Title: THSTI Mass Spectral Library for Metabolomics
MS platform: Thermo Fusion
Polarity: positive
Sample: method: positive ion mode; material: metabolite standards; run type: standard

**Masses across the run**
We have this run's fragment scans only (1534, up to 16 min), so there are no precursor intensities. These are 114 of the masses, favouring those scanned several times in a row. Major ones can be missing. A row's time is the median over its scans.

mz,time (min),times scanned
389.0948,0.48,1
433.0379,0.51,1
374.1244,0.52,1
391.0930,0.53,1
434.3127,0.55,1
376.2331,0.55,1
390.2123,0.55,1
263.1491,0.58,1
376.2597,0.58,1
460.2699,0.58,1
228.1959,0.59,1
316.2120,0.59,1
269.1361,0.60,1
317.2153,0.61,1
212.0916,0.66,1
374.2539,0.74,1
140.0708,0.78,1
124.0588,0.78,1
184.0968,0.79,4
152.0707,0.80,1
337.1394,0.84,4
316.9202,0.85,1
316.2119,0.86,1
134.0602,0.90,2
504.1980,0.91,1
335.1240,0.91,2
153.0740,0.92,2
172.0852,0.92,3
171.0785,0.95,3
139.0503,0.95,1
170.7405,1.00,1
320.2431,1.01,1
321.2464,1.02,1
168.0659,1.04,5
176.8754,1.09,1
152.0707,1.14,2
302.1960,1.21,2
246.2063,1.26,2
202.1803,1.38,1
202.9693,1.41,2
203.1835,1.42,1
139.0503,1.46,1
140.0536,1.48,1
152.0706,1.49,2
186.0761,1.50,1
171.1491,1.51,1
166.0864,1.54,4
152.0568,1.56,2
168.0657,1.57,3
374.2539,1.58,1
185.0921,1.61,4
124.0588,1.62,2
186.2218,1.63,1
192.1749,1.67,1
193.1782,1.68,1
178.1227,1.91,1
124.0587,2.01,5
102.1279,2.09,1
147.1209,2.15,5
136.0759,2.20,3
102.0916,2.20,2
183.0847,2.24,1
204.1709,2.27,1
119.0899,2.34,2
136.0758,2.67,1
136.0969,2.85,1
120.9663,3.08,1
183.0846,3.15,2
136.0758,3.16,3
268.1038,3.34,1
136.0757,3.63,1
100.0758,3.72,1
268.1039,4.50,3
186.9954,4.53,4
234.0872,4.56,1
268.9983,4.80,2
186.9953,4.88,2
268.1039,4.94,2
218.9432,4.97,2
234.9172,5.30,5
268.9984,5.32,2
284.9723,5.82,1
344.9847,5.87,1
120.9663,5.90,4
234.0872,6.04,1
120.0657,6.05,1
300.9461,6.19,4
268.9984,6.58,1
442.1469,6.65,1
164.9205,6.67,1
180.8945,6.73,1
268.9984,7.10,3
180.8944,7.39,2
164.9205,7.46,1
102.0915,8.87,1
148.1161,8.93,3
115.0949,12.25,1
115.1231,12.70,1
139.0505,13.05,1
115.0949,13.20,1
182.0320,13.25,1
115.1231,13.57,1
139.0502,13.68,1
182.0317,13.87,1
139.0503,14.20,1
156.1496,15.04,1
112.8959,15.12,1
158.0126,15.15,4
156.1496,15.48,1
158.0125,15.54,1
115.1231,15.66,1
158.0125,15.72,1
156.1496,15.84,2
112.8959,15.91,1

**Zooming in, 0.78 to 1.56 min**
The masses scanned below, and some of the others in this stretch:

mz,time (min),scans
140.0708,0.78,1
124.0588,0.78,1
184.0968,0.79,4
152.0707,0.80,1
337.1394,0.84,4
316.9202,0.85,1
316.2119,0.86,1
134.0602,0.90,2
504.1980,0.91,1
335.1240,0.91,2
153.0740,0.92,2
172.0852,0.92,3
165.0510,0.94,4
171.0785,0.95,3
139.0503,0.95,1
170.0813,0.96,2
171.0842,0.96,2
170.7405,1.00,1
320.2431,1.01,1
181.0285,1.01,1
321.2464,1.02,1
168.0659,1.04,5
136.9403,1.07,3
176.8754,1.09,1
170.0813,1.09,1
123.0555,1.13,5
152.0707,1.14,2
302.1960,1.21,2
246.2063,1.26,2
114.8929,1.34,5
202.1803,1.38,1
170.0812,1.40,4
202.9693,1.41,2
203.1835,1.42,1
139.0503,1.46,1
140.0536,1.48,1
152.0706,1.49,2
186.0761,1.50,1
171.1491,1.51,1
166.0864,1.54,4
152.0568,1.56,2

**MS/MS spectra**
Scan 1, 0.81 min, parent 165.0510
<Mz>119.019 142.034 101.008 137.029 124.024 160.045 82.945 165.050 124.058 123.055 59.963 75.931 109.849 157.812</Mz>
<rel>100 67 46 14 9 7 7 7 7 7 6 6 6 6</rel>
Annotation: Likely magnesium adduct ion: MgC6H9N2O2+.

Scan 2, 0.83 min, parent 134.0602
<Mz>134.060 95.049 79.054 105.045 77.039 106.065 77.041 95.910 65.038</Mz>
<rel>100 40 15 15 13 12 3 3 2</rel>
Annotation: Composition C8H8NO+; not identified further.
Annotated peaks: 134.060 C8H8NO+ (precursor); 106.065 C7H8N+ loss of CO; 95.049 C6H7O+ loss of C2HN; 79.054 C6H7+ loss of C2HNO; 77.039 C6H5+ loss of C2H3NO; 65.038 C5H5+ loss of C3H3NO

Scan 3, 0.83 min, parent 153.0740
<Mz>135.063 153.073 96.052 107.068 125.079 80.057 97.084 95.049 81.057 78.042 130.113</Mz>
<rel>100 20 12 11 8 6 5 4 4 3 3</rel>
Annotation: Composition C8H10NO2+; not identified further. The selected precursor is its M+1 isotope peak.

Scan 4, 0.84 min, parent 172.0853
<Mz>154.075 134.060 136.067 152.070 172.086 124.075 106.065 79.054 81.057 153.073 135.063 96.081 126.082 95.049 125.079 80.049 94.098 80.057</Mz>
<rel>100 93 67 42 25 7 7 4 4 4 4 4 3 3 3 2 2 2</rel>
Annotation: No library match. Formula: undetermined. Mass differences fit H2O to 154.075. Low-mass fragments fit 124.075 C7H10NO+, 106.065 C7H8N+.

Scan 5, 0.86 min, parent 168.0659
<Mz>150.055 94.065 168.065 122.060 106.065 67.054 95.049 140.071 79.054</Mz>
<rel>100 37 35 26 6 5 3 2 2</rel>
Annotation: Composition C8H10NO3+; not identified further. Likely class: Pyridines and derivatives.
Annotated peaks: 168.065 C8H10NO3+ (precursor); 150.055 C8H8NO2+ loss of H2O; 122.060 C7H8NO+ loss of CH2O2; 106.065 C7H8N+ loss of CH2O3; 94.065 C6H8N+ loss of C2H2O3; 67.054 C5H7+ loss of C3H3NO3

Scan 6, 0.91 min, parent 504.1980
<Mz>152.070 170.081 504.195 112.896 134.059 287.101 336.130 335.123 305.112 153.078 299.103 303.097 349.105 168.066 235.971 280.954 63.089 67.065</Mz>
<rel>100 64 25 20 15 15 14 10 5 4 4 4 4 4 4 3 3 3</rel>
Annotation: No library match. Formula: undetermined. Low-mass fragments fit 170.081 C8H12NO3+, 152.070 C8H10NO2+, 134.059 C8H8NO+.

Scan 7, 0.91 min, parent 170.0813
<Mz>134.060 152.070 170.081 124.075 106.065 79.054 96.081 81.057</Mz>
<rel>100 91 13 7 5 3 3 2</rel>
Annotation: [M+H]+ of pyridoxine (C8H11NO3); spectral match. Cc1ncc(CO)c(CO)c1O. Compound class: Organoheterocyclic compounds / Pyridines and derivatives.
Annotated peaks: 170.081 C8H12NO3+ (precursor); 152.070 C8H10NO2+ loss of H2O; 134.060 C8H8NO+ loss of 2 H2O; 124.075 C7H10NO+ loss of CH2O2; 106.065 C7H8N+ loss of CH2O2 + H2O; 96.081 C6H10N+ loss of C2H2O3; 79.054 C6H7+ loss of C2H5NO3

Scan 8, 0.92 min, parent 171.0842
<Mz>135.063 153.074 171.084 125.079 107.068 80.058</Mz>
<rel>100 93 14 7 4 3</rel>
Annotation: Ion formula probably C8H12NO3+. The selected precursor is its M+1 isotope peak.

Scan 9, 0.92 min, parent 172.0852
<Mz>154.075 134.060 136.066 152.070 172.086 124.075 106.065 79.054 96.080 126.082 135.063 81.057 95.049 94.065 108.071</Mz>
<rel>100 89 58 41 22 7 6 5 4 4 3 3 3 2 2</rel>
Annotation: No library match. Formula: undetermined. Mass differences fit H2O to 154.075. Low-mass fragments fit 124.075 C7H10NO+, 106.065 C7H8N+, 79.054 C6H7+.

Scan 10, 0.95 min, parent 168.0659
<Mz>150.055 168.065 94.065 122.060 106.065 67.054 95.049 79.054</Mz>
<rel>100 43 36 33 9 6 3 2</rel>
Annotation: Composition C8H10NO3+; not identified further. Likely class: Pyridines and derivatives.
Annotated peaks: 168.065 C8H10NO3+ (precursor); 150.055 C8H8NO2+ loss of H2O; 122.060 C7H8NO+ loss of CH2O2; 106.065 C7H8N+ loss of CH2O3; 94.065 C6H8N+ loss of C2H2O3; 67.054 C5H7+ loss of C3H3NO3

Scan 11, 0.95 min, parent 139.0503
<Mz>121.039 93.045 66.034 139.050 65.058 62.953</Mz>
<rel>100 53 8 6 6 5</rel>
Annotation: Ion C6H7N2O2+, likely [M+H]+ of C6H6N2O2; structure open.
Annotated peaks: 139.050 C6H7N2O2+ (precursor); 121.039 C6H5N2O+ loss of H2O; 93.045 C5H5N2+ loss of CH2O2; 66.034 C4H4N+ loss of C2H3NO2
Possible structures for C6H6N2O2 [M+H]+ (probability): Urocanic acid, O=C(O)C=Cc1cnc[nH]1 (36%); 2-aminonicotinic acid, Nc1ncccc1C(=O)O (4%); other (60%)

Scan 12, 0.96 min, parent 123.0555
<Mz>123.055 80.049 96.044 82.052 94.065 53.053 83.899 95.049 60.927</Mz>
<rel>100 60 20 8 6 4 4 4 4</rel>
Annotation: Composition C6H7N2O+; not identified further. Possibly formed in the source.
Annotated peaks: 123.055 C6H7N2O+ (precursor); 96.044 C5H6NO+ loss of HCN; 80.049 C5H6N+ loss of HNCO

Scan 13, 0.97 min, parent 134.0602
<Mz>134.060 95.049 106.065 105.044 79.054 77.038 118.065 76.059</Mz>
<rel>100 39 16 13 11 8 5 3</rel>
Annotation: Composition C8H8NO+; not identified further.
Annotated peaks: 134.060 C8H8NO+ (precursor); 106.065 C7H8N+ loss of CO; 95.049 C6H7O+ loss of C2HN; 79.054 C6H7+ loss of C2HNO; 77.038 C6H5+ loss of C2H3NO

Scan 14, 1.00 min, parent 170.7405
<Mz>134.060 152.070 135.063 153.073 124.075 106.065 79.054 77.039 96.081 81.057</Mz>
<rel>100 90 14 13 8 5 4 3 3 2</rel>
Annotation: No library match. Formula: undetermined.

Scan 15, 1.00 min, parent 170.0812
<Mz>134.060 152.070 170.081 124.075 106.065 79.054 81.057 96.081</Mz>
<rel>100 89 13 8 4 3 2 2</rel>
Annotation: Neutral formula C8H11NO3 ([M+H]+); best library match pyridoxine, SMILES Cc1ncc(CO)c(CO)c1O. A positional isomer or stereoisomer could give the same spectrum. Belongs to Organoheterocyclic compounds / Pyridines and derivatives.
Annotated peaks: 170.081 C8H12NO3+ (precursor); 152.070 C8H10NO2+ loss of H2O; 134.060 C8H8NO+ loss of 2 H2O; 124.075 C7H10NO+ loss of CH2O2; 106.065 C7H8N+ loss of CH2O2 + H2O; 96.081 C6H10N+ loss of C2H2O3; 79.054 C6H7+ loss of C2H5NO3

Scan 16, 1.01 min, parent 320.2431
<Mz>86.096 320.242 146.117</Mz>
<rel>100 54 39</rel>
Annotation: Ion formula probably C16H34NO5+.
Annotated peaks: 320.242 C16H34NO5+ (precursor); 146.117 C7H16NO2+ loss of C9H18O3; 86.096 C5H12N+

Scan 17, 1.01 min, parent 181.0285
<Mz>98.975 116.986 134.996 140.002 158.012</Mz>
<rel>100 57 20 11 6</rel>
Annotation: Likely calcium adduct ion: CaC6H9N2O2+.

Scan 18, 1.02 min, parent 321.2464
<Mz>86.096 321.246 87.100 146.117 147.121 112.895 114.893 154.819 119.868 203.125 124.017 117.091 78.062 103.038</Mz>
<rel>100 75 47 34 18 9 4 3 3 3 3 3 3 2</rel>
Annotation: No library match. Formula: undetermined. Low-mass fragments fit 86.096 C5H12N+.

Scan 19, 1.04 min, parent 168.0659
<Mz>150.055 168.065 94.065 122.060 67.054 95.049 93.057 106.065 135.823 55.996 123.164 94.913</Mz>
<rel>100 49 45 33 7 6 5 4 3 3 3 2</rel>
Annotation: Composition C8H10NO3+; not identified further. Likely class: Pyridines and derivatives.
Annotated peaks: 168.065 C8H10NO3+ (precursor); 150.055 C8H8NO2+ loss of H2O; 122.060 C7H8NO+ loss of CH2O2; 95.049 C6H7O+ loss of C2H3NO2; 94.065 C6H8N+ loss of C2H2O3; 67.054 C5H7+ loss of C3H3NO3

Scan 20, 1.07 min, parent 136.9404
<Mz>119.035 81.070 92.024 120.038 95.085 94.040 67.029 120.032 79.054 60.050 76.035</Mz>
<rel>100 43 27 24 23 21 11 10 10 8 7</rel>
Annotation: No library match. Formula: undetermined.

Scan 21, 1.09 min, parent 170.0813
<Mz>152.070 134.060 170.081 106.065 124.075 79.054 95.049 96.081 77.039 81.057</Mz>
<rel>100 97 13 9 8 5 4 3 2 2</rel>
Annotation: Level 2: pyridoxine | C8H11NO3 | [M+H]+ | Cc1ncc(CO)c(CO)c1O No standard was run, so an isomer is possible. Class: Organoheterocyclic compounds > Pyridines and derivatives.
Annotated peaks: 170.081 C8H12NO3+ (precursor); 152.070 C8H10NO2+ loss of H2O; 134.060 C8H8NO+ loss of 2 H2O; 124.075 C7H10NO+ loss of CH2O2; 106.065 C7H8N+ loss of CH2O2 + H2O; 96.081 C6H10N+ loss of C2H2O3; 79.054 C6H7+ loss of C2H5NO3

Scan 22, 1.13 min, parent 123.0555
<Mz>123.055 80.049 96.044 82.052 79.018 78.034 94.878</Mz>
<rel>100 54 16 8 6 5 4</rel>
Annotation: [M+H]+ of C6H6N2O, probably Nicotinamide, NC(=O)c1cccnc1. Likely class: Pyridines and derivatives.
Annotated peaks: 123.055 C6H7N2O+ (precursor); 96.044 C5H6NO+ loss of HCN; 80.049 C5H6N+ loss of HNCO; 79.018 C5H3O+ loss of CH4N2; 78.034 C5H4N+ loss of CH3NO
Possible structures for C6H6N2O [M+H]+ (probability): Nicotinamide, NC(=O)c1cccnc1 (87%); other (13%)

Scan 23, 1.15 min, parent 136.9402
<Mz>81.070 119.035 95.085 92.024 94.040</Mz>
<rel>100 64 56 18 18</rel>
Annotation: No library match. Formula: undetermined.

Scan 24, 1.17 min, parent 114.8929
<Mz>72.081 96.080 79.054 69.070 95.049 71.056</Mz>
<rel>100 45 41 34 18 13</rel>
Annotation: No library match. Formula: undetermined.

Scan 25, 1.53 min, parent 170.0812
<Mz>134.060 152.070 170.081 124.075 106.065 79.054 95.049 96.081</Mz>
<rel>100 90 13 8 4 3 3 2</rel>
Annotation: Putatively pyridoxine (C8H11NO3, [M+H]+): Cc1ncc(CO)c(CO)c1O Regioisomers cannot be ruled out by MS2. Belongs to Organoheterocyclic compounds / Pyridines and derivatives.
Annotated peaks: 170.081 C8H12NO3+ (precursor); 152.070 C8H10NO2+ loss of H2O; 134.060 C8H8NO+ loss of 2 H2O; 124.075 C7H10NO+ loss of CH2O2; 106.065 C7H8N+ loss of CH2O2 + H2O; 96.081 C6H10N+ loss of C2H2O3; 79.054 C6H7+ loss of C2H5NO3

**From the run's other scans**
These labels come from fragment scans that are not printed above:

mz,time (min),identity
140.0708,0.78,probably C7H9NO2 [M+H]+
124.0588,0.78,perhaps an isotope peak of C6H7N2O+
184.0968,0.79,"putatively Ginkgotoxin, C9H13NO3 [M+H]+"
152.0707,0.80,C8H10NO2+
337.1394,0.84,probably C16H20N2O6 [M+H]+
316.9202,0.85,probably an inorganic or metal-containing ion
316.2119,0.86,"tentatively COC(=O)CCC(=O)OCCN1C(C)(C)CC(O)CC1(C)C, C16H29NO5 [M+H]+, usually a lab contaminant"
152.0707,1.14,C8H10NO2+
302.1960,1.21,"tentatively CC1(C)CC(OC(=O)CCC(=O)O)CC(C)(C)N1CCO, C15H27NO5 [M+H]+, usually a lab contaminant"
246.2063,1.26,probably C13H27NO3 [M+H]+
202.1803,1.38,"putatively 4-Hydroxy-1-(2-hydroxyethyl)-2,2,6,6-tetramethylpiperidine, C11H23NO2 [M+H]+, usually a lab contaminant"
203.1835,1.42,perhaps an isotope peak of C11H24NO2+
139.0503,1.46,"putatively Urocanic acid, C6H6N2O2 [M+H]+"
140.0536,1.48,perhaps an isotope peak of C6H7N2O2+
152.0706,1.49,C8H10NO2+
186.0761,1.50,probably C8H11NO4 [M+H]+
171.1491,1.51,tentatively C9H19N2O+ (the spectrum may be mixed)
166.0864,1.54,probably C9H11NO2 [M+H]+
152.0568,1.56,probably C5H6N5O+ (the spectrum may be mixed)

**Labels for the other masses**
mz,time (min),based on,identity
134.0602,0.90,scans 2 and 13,C8H8NO+
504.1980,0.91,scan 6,unlabelled
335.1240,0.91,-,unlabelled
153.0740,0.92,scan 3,perhaps an isotope peak of C8H10NO2+
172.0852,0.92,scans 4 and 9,unlabelled
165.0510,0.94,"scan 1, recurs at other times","probably a magnesium adduct ion (perhaps background, or a peak's tail)"
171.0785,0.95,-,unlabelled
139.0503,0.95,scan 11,probably C6H6N2O2 [M+H]+
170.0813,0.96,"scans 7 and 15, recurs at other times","putatively pyridoxine, C8H11NO3 [M+H]+ (perhaps background, or a peak's tail)"
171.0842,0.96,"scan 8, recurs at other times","perhaps an isotope peak of C8H12NO3+ (perhaps background, or a peak's tail)"
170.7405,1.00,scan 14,unlabelled
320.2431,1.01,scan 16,tentatively C16H34NO5+
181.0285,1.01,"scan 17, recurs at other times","probably a calcium adduct ion (perhaps background, or a peak's tail)"
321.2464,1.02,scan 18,unlabelled
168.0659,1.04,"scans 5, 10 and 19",C8H10NO3+
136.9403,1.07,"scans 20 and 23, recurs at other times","unlabelled (perhaps background, or a peak's tail)"
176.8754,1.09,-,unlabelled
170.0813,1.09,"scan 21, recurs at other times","putatively pyridoxine, C8H11NO3 [M+H]+ (perhaps background, or a peak's tail)"
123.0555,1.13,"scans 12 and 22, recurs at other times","likely Nicotinamide, C6H6N2O [M+H]+ (perhaps background, or a peak's tail)"
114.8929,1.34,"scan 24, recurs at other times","unlabelled (perhaps background, or a peak's tail)"
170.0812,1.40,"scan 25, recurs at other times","putatively pyridoxine, C8H11NO3 [M+H]+ (perhaps background, or a peak's tail)"
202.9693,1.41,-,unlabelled